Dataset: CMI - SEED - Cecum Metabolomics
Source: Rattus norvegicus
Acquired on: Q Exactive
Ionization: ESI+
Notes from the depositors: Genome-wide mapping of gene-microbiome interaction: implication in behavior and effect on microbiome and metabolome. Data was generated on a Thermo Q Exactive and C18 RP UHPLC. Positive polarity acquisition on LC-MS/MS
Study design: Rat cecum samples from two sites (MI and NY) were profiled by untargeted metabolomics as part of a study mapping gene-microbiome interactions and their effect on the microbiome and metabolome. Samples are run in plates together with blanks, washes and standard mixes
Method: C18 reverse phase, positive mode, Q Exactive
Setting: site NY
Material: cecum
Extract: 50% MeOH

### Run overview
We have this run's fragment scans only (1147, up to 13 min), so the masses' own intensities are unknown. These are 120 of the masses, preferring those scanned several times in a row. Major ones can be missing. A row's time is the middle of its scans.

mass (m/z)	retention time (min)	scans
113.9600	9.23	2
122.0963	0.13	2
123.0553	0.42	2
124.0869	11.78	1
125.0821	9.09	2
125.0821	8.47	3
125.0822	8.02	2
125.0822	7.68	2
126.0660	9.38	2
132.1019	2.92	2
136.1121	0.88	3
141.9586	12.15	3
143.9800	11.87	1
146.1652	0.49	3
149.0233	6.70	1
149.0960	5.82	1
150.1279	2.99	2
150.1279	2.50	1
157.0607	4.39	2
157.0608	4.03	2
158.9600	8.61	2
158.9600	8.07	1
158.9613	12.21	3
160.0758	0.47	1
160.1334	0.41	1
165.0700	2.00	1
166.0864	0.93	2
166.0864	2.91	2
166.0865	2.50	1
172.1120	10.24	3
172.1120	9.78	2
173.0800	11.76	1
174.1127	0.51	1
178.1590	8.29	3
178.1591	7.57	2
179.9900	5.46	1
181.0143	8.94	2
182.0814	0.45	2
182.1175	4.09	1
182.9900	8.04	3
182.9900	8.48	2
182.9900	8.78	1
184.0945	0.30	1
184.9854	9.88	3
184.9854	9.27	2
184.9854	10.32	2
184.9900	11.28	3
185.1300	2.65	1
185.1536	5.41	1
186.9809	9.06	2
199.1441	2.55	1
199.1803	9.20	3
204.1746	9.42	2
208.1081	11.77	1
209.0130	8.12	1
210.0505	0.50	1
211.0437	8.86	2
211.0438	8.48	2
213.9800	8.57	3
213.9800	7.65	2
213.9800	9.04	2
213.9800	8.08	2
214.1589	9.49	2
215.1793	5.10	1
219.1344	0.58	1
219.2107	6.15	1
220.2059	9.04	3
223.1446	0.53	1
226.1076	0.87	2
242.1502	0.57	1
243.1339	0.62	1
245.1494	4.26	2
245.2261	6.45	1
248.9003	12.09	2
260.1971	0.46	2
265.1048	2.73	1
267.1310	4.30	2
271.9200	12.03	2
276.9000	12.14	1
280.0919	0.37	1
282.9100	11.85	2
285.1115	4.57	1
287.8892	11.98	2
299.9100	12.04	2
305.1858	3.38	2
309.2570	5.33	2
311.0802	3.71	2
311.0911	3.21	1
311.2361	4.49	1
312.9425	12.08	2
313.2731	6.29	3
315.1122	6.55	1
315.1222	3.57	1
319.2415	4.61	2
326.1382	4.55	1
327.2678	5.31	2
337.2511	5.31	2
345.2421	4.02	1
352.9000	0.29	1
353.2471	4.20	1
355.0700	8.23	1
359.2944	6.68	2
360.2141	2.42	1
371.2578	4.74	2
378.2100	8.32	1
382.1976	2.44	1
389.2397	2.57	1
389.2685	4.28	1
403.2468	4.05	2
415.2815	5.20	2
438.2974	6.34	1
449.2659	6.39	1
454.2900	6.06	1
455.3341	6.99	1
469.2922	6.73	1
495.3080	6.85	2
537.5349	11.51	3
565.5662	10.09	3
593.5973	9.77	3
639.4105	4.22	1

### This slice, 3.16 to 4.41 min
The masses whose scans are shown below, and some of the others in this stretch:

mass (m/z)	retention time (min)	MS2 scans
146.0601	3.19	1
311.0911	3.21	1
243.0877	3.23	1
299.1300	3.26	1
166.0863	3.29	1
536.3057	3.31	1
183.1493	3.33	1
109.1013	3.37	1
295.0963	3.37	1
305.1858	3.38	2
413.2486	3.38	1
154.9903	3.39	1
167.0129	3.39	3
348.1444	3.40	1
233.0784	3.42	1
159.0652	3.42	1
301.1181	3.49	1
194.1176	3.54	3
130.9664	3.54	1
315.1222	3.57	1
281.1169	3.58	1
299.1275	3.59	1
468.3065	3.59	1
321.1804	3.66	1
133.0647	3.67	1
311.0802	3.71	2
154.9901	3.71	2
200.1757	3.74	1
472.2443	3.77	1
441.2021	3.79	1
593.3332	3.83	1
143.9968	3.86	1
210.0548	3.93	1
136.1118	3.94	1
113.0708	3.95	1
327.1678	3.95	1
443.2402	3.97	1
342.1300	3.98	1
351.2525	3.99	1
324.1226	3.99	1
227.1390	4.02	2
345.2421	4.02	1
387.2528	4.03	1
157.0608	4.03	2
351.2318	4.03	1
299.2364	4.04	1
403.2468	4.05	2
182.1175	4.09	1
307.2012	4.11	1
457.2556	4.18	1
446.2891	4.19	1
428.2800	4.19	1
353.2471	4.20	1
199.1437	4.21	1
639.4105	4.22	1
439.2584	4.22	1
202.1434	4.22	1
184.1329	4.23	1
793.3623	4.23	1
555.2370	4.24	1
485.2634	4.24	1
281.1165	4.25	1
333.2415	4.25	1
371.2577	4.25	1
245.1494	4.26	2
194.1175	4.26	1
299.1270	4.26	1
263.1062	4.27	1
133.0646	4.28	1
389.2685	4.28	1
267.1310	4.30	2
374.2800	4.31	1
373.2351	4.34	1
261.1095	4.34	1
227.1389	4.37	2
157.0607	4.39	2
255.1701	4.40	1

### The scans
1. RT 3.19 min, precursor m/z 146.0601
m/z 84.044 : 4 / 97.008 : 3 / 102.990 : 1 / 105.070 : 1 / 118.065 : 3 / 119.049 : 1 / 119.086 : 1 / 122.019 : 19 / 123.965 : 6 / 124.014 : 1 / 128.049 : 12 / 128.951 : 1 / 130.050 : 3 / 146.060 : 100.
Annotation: The ion is C9H8NO+.

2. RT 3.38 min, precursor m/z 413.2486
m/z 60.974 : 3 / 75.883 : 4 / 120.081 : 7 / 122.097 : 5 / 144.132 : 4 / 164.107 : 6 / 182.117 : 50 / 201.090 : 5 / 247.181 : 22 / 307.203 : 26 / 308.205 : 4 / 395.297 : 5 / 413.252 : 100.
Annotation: Small ions: 122.097 C8H12N+, 120.081 C8H10N+. Formula: undetermined. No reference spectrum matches.

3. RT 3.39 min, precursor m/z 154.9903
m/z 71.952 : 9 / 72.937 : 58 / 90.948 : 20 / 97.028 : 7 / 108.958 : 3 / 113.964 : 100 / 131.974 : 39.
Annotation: Likely inorganic or metal-containing ion.

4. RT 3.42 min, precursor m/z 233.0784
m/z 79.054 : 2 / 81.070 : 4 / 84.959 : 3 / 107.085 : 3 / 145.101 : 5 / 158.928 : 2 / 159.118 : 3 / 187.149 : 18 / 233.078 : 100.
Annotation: C11H14NaO4+; most likely C11H14O4 as [M+Na]+. No structure assigned.

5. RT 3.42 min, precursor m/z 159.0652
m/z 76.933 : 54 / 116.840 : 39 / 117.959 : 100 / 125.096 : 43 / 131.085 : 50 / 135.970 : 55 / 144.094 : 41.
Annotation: Tentative composition C7H11O4+. This scan alone may not settle the call.

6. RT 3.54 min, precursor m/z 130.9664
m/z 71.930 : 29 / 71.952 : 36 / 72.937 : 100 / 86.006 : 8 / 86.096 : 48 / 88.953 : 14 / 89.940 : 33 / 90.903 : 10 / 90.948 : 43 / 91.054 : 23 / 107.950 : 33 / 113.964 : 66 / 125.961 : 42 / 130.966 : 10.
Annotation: Likely inorganic or metal-containing ion.

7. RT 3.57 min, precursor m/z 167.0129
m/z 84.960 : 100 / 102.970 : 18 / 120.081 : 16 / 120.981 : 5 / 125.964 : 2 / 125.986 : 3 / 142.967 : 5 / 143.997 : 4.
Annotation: Likely calcium adduct ion: CaC5H7N2O2+.

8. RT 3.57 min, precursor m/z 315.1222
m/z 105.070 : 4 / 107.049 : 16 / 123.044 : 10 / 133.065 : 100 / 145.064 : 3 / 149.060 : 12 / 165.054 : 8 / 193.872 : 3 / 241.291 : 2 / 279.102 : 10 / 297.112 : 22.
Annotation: C18H19O5+; most likely C18H18O5 as [M+H]+. No structure assigned. Likely class: Furanoid lignans.
Candidates for C18H18O5 [M+H]+, with the chance of each:
5-Hydroxyenterolactone, O=C1OCC(Cc2cccc(O)c2)C1Cc1cc(O)cc(O)c1, p=26%
4'-Hydroxyenterolactone, O=C1OCC(Cc2ccc(O)c(O)c2)C1Cc1cccc(O)c1, p=10%
4-Hydroxyenterolactone, O=C1OCC(Cc2cccc(O)c2)C1Cc1ccc(O)c(O)c1, p=8%
6'-Hydroxyenterolactone, O=C1OCC(Cc2cc(O)ccc2O)C1Cc1cccc(O)c1, p=4%
6-Hydroxyenterolactone, O=C1OCC(Cc2cccc(O)c2)C1Cc1cc(O)ccc1O, p=4%
none of these, p=48%
Peak formulas, by exact mass:
297.112: C18H17O4+ loss of H2O
279.102: C18H15O3+ loss of 2 H2O
165.054: C9H9O3+ loss of C9H10O2
149.060: C9H9O2+ loss of C9H10O3
133.065: C9H9O+ loss of C9H10O4
123.044: C7H7O2+ loss of C11H12O3
107.049: C7H7O+
105.070: C8H9+

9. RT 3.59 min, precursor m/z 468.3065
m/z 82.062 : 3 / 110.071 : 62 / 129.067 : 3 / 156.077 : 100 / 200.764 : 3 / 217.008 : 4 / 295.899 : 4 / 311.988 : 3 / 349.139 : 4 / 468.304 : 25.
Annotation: Tentative composition C24H42N3O6+. Likely class: Carboxylic acids and derivatives.
Candidates for C24H41N3O6 [M+H]+, with the chance of each:
CCCCCCCCC1OOC(CCCCCCCC(=O)NC(Cc2cnc[nH]2)C(=O)O)O1 (in silico), p=11%
none of these, p=89%
Peak formulas, by exact mass:
468.304: precursor
156.077: C6H10N3O2+
110.071: C5H8N3+

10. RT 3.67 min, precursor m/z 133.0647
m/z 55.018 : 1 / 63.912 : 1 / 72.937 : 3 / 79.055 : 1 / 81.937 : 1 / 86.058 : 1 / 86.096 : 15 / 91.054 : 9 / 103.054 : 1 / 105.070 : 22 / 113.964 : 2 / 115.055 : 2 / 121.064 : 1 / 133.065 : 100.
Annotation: Losses from the precursor: CO to 105.070, C2H2O to 91.054. Small ions: 115.055 C9H7+, 105.070 C8H9+, 91.054 C7H7+, 86.096 C5H12N+, 79.055 C6H7+, 55.018 C3H3O+. Formula: undetermined. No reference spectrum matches.

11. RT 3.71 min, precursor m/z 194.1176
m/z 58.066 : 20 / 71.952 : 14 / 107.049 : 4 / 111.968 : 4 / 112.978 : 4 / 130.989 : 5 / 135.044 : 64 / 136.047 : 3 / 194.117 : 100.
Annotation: C11H16NO2+; most likely C11H16NO2 as [M]+. No structure assigned.
Candidates for C11H16NO2 [M]+, with the chance of each:
(4-carboxyphenyl)methyl-trimethylazanium, C[N+](C)(C)Cc1ccc(C(=O)O)cc1, p=48%
(3-carboxyphenyl)methyl-trimethylazanium, C[N+](C)(C)Cc1cccc(C(=O)O)c1, p=3%
none of these, p=49%
Peak formulas, by exact mass:
194.117: precursor
135.044: C8H7O2+ loss of C3H9N
107.049: C7H7O+ loss of C4H9NO
58.066: C3H8N+ loss of C8H8O2

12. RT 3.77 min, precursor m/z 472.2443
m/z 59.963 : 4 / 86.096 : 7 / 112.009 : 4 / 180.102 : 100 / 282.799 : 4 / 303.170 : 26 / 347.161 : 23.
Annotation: Tentative composition C25H34N3O6+. Another ion of the same compound would help confirm this.
Peak formulas, by exact mass:
347.161: C18H23N2O5+ loss of C7H11NO
303.170: C17H23N2O3+ loss of C8H11NO3
180.102: C10H14NO2+
86.096: C5H12N+

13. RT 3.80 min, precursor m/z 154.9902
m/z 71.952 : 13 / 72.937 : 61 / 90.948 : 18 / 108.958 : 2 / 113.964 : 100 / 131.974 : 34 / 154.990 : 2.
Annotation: Likely inorganic or metal-containing ion.

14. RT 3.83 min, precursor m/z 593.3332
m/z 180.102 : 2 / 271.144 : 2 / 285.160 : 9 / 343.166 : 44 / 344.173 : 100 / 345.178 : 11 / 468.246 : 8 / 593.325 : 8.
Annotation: C33H45N4O6+; most likely C33H44N4O6 as [M+H]+. No structure assigned. Likely class: Tetrapyrroles and derivatives.
Candidates for C33H44N4O6 [M+H]+, with the chance of each:
CCC1=C(C)C(Cc2[nH]c(C=C3N=C(CC4NC(=O)C(C)C4CC)C(C)=C3CCC(=O)O)c(CCC(=O)O)c2C)NC1=O (in silico), p=16%
none of these, p=84%
Peak formulas, by exact mass:
344.173: C19H24N2O4+•
343.166: C19H23N2O4+
285.160: C17H21N2O2+

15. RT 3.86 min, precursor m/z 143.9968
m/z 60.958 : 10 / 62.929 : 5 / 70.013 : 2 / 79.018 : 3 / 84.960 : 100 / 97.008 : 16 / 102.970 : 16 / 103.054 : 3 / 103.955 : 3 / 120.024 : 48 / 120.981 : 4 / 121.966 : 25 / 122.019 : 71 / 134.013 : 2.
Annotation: Likely inorganic or metal-containing ion. This scan alone may not settle the call.

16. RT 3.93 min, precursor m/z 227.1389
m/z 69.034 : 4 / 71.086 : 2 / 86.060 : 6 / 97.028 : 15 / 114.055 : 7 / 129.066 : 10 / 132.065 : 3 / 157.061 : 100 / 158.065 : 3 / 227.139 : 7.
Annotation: [M+H]+ of C11H18N2O3, probably pentobarbital, CCCC(C)C1(CC)C(=O)NC(=O)NC1=O. Likely class: Azolidines.
Candidates for C11H18N2O3 [M+H]+, with the chance of each:
pentobarbital, CCCC(C)C1(CC)C(=O)NC(=O)NC1=O, p=74%
none of these, p=26%
Peak formulas, by exact mass:
227.139: precursor
157.061: C6H9N2O3+ from *C1(CC)C(=O)NC(=O)NC1=O
129.066: C5H9N2O2+ loss of C6H10O
114.055: C5H8NO2+ loss of C6H11NO
97.028: C5H5O2+ loss of C6H14N2O
86.060: C4H8NO+ loss of C7H11NO2

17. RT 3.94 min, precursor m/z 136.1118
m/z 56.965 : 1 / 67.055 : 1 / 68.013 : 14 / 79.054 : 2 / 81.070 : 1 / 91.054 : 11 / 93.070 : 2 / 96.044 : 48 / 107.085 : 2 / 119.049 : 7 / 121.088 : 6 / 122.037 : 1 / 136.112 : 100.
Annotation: The ion is C9H14N+.

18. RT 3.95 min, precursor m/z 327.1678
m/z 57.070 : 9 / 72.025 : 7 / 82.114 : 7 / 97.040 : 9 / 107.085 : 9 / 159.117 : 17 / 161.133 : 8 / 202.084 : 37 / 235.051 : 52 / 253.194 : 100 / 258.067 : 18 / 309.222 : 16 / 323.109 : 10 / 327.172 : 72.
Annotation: Small ions: 161.133 C12H17+, 159.117 C12H15+, 107.085 C8H11+, 97.040 C4H5N2O+, 57.070 C4H9+. Formula: undetermined. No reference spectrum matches.

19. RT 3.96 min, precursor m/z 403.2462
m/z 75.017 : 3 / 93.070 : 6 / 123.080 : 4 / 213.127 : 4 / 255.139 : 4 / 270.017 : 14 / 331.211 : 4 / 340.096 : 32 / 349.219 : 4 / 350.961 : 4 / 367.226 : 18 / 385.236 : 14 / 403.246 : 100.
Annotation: The ion is C24H35O5+. This scan alone may not settle the call.

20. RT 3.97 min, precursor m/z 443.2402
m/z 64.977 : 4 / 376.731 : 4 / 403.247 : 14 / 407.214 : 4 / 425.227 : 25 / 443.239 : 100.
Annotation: Tentative composition C24H36NaO6+.

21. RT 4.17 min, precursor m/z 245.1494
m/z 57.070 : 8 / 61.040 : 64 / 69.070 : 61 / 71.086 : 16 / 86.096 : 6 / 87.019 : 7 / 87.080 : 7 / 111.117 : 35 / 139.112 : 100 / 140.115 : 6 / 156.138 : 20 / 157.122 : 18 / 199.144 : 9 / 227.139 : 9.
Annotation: [M+H]+ of C11H20N2O4; best candidate, uncertain: 2-(carbamoylcarbamoyl)-2-ethyl-3-methylhexanoic acid, CCCC(C)C(CC)(C(=O)O)C(=O)NC(N)=O. Likely class: Carboxylic acids and derivatives.
Candidates for C11H20N2O4 [M+H]+, with the chance of each:
2-(carbamoylcarbamoyl)-2-ethyl-3-methylhexanoic acid, CCCC(C)C(CC)(C(=O)O)C(=O)NC(N)=O, p=67%
none of these, p=33%
Peak formulas, by exact mass:
227.139: C11H19N2O3+ loss of H2O
199.144: C10H19N2O2+ loss of CH2O2
157.122: C9H17O2+ loss of C2H4N2O2
156.138: C9H18NO+ loss of C2H3NO3
139.112: C9H15O+ loss of C2H6N2O3
111.117: C8H15+ loss of C3H6N2O4
87.080: C5H11O+ loss of C6H10N2O3
87.019: C2H3N2O2+ loss of C9H18O2
86.096: C5H12N+ loss of C6H9NO4
71.086: C5H11+ loss of C6H10N2O4
69.070: C5H9+ loss of C6H12N2O4
57.070: C4H9+ loss of C7H12N2O4

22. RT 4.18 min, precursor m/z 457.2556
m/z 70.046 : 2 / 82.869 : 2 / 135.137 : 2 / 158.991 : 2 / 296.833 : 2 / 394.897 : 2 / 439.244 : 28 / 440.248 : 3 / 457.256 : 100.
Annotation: Tentative composition C25H38NaO6+.
Peak formulas, by exact mass:
457.256: precursor
439.244: C25H36NaO5+ loss of H2O
158.991: C3H4NaO6+

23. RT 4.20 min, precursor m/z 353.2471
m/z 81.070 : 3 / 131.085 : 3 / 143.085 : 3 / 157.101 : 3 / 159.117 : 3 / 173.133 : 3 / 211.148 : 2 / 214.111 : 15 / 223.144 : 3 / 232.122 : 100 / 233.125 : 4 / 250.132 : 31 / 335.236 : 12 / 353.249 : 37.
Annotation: Tentative composition C24H33O2+. This scan alone may not settle the call. Much of the strong signal is not assigned to this ion.

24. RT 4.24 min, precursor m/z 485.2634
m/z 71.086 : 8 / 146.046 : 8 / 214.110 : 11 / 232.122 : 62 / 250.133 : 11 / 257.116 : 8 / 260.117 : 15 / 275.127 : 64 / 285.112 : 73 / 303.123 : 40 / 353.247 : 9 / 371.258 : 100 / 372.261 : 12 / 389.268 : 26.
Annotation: Small ions: 146.046 C6H4N5+, 71.086 C5H11+. Formula: undetermined. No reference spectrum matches.

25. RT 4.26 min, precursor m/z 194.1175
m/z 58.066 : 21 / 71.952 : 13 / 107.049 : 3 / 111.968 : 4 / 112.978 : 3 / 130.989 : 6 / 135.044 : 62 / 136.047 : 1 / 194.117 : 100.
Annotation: C11H16NO2+; most likely C11H16NO2 as [M]+. No structure assigned.
Candidates for C11H16NO2 [M]+, with the chance of each:
(4-carboxyphenyl)methyl-trimethylazanium, C[N+](C)(C)Cc1ccc(C(=O)O)cc1, p=48%
(3-carboxyphenyl)methyl-trimethylazanium, C[N+](C)(C)Cc1cccc(C(=O)O)c1, p=3%
none of these, p=49%
Peak formulas, by exact mass:
194.117: precursor
135.044: C8H7O2+ loss of C3H9N
107.049: C7H7O+ loss of C4H9NO
58.066: C3H8N+ loss of C8H8O2

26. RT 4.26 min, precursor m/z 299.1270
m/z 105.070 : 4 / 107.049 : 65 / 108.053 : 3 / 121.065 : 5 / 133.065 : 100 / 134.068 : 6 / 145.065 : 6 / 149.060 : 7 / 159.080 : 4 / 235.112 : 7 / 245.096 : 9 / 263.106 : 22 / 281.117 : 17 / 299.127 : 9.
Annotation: Level 2: Enterolactone | C18H18O4 | [M+H]+ | C1(Cc2cccc(O)c2)C(=O)OCC1Cc1cccc(O)c1. Compound class: Lignans, neolignans and related compounds > Furanoid lignans.
Peak formulas, by exact mass:
299.127: precursor
281.117: C18H17O3+ loss of H2O
263.106: C18H15O2+ loss of 2 H2O
245.096: C18H13O+ loss of 3 H2O
235.112: C17H15O+ loss of CH2O2 + H2O
159.080: C11H11O+ loss of C7H8O3
149.060: C9H9O2+ loss of C9H10O2
145.065: C10H9O+ loss of C8H10O3
133.065: C9H9O+ loss of C9H10O3
121.065: C8H9O+ loss of C10H10O3
107.049: C7H7O+ from *Cc1cccc(O)c1
105.070: C8H9+ loss of C10H10O4

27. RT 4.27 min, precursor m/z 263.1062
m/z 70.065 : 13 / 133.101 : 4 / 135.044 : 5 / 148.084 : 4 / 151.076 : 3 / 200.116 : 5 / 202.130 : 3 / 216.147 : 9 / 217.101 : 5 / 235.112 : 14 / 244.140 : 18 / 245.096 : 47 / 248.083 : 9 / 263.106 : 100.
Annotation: Comes out with scan 26, and the two masses fit one molecule, C18H18O4, as [M+H]+ there and [M+H-2H2O]+ here. From this scan alone: Losses from the precursor: H2O to 245.096, CO to 235.112, CH2O2 to 217.101. Small ions: 70.065 C4H8N+. Formula: undetermined. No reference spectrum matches.

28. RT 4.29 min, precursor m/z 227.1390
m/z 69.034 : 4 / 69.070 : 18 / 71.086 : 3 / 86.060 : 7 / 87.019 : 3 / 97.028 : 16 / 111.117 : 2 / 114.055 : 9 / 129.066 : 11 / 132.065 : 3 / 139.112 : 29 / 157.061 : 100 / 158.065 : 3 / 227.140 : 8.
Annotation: [M+H]+ of C11H18N2O3, probably pentobarbital, CCCC(C)C1(CC)C(=O)NC(=O)NC1=O. Likely class: Diazines.
Candidates for C11H18N2O3 [M+H]+, with the chance of each:
pentobarbital, CCCC(C)C1(CC)C(=O)NC(=O)NC1=O, p=83%
5-ethyl-5-pentan-3-yl-1,3-diazinane-2,4,6-trione, CCC(CC)C1(CC)C(=O)NC(=O)NC1=O, p=4%
Amobarbital, CCC1(CCC(C)C)C(=O)N=C(O)NC1=O, p=3%
none of these, p=10%
Peak formulas, by exact mass:
227.140: precursor
157.061: C6H9N2O3+ from *C1(CC)C(=O)NC(=O)NC1=O
139.112: C9H15O+ loss of C2H4N2O2
129.066: C5H9N2O2+ loss of C6H10O
114.055: C5H8NO2+ loss of C6H11NO
97.028: C5H5O2+ loss of C6H14N2O
86.060: C4H8NO+ loss of C7H11NO2
69.070: C5H9+ loss of C6H10N2O3
69.034: C4H5O+ loss of C7H14N2O2

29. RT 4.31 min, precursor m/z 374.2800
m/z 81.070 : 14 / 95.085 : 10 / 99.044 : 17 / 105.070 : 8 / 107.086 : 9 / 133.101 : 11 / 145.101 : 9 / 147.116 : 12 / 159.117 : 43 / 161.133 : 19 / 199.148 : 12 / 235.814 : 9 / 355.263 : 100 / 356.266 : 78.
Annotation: Small ions: 161.133 C12H17+, 159.117 C12H15+, 147.116 C11H15+, 145.101 C11H13+, 133.101 C10H13+, 107.086 C8H11+, 105.070 C8H9+, 95.085 C7H11+, 81.070 C6H9+. Formula: undetermined. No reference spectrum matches.

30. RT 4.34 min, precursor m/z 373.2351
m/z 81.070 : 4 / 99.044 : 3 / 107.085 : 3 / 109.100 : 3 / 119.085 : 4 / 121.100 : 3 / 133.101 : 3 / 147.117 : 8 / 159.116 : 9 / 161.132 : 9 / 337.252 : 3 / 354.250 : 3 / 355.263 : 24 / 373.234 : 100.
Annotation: Tentative composition C21H34NaO4+.
Candidates for C21H34O4 [M+Na]+, with the chance of each:
Tetrahydrocorticosterone, CC12CC(O)C3C(CCC4CC(O)CCC43C)C1CCC2C(=O)CO, p=38%
none of these, p=62%
Peak formulas, by exact mass:
373.234: precursor
161.132: C12H17+
159.116: C12H15+
147.117: C11H15+
133.101: C10H13+
121.100: C9H13+
119.085: C9H11+
109.100: C8H13+
107.085: C8H11+
99.044: C5H7O2+
81.070: C6H9+

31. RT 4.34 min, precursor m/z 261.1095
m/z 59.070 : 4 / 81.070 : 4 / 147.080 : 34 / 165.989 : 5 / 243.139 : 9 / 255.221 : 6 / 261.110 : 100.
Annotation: Tentative composition C13H18NaO4+.
Candidates for C13H18O4 [M+Na]+, with the chance of each:
4-(4-ethoxy-3-methylphenyl)-4-hydroxybutanoic acid, CCOc1ccc(C(O)CCC(=O)O)cc1C, p=16%
4-(2-ethoxy-5-methylphenyl)-4-hydroxybutanoic acid, CCOc1ccc(C)cc1C(O)CCC(=O)O, p=3%
none of these, p=81%
Peak formulas, by exact mass:
261.110: precursor
147.080: C10H11O+ loss of C3H7NaO3
81.070: C6H9+ loss of C7H9NaO4

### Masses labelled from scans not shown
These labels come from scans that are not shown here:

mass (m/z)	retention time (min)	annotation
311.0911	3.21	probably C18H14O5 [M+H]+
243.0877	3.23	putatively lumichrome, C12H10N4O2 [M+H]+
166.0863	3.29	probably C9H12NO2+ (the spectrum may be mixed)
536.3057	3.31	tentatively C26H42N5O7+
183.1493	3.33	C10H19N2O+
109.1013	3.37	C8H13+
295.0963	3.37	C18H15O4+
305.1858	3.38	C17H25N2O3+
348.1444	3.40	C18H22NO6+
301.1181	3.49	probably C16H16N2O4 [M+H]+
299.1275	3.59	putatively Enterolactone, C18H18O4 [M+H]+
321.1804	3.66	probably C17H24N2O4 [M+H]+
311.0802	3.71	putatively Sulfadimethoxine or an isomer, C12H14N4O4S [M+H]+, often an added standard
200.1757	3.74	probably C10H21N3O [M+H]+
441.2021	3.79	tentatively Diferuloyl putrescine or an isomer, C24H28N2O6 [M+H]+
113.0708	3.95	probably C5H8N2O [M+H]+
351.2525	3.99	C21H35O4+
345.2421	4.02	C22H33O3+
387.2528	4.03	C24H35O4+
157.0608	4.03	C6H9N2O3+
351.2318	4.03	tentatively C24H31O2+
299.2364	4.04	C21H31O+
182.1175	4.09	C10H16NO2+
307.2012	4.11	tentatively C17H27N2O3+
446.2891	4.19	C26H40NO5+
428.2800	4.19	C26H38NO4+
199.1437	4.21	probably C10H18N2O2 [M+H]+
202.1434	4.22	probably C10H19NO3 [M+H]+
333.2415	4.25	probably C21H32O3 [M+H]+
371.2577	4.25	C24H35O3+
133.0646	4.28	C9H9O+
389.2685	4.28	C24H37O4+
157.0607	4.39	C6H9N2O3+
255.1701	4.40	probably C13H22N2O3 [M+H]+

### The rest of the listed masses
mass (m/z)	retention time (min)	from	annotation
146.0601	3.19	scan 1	probably C9H8NO+
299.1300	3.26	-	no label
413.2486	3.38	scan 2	no label
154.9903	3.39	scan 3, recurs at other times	probably an inorganic or metal-containing ion (perhaps background, or a peak's tail)
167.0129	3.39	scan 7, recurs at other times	probably a calcium adduct ion (perhaps background, or a peak's tail)
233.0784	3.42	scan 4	probably C11H14O4 [M+Na]+
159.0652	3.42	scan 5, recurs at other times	tentatively C7H11O4+ (perhaps background, or a peak's tail)
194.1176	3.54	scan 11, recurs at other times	probably C11H16NO2 [M]+ (perhaps background, or a peak's tail)
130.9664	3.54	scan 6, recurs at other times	probably an inorganic or metal-containing ion (perhaps background, or a peak's tail)
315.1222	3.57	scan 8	probably C18H18O5 [M+H]+
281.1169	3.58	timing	probably [M+H-H2O]+ of the molecule that gives 299.1275 (putatively Enterolactone)
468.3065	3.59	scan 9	tentatively C24H42N3O6+
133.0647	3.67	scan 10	no label
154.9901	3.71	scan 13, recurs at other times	probably an inorganic or metal-containing ion (perhaps background, or a peak's tail)
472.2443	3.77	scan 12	tentatively C25H34N3O6+
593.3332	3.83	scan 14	probably C33H44N4O6 [M+H]+
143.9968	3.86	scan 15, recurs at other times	probably an inorganic or metal-containing ion (perhaps background, or a peak's tail)
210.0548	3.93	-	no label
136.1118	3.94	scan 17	probably C9H14N+
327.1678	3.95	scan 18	no label
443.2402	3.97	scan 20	tentatively C24H36NaO6+
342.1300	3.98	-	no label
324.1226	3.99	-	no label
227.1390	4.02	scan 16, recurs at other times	likely pentobarbital, C11H18N2O3 [M+H]+ (perhaps background, or a peak's tail)
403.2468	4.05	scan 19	probably C24H35O5+
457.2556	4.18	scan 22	tentatively C25H38NaO6+
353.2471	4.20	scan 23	tentatively C24H33O2+ (the spectrum may be mixed)
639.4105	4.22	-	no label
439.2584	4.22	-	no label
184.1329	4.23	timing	probably [M+H-H2O]+ of the molecule that gives 202.1434 (C10H19NO3)
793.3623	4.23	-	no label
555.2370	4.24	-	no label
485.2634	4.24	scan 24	no label
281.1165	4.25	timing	probably [M+H-H2O]+ of the molecule that gives 299.1270 (putatively Enterolactone)
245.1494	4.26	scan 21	tentatively 2-(carbamoylcarbamoyl)-2-ethyl-3-methylhexanoic acid, C11H20N2O4 [M+H]+
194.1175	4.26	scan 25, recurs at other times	probably C11H16NO2 [M]+ (perhaps background, or a peak's tail)
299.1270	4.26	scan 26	putatively Enterolactone, C18H18O4 [M+H]+
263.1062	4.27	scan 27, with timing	probably [M+H-2H2O]+ of the molecule that gives 299.1270 (putatively Enterolactone)
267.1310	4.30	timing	probably [M+Na]+ of the molecule that gives 245.1494 (C11H20N2O4)
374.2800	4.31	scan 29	no label
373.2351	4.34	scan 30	tentatively C21H34NaO4+
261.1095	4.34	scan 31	tentatively C13H18NaO4+
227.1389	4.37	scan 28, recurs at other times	likely pentobarbital, C11H18N2O3 [M+H]+ (perhaps background, or a peak's tail)

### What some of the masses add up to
- At 3.59 min, 2 masses probably come from one molecule, putatively Enterolactone (C18H18O4): 299.1275 [M+H]+ and 281.1169 [M+H-H2O]+.
- At 4.22 min, 2 masses probably come from one molecule, C10H19NO3: 202.1434 [M+H]+ and 184.1329 [M+H-H2O]+.
- At 4.26 min, 2 masses probably come from one molecule, tentatively 2-(carbamoylcarbamoyl)-2-ethyl-3-methylhexanoic acid (C11H20N2O4): 245.1494 [M+H]+ and 267.1310 [M+Na]+.
- At 4.26 min, 3 masses probably come from one molecule, putatively Enterolactone (C18H18O4): 299.1270 [M+H]+, 281.1165 [M+H-H2O]+ and 263.1062 [M+H-2H2O]+.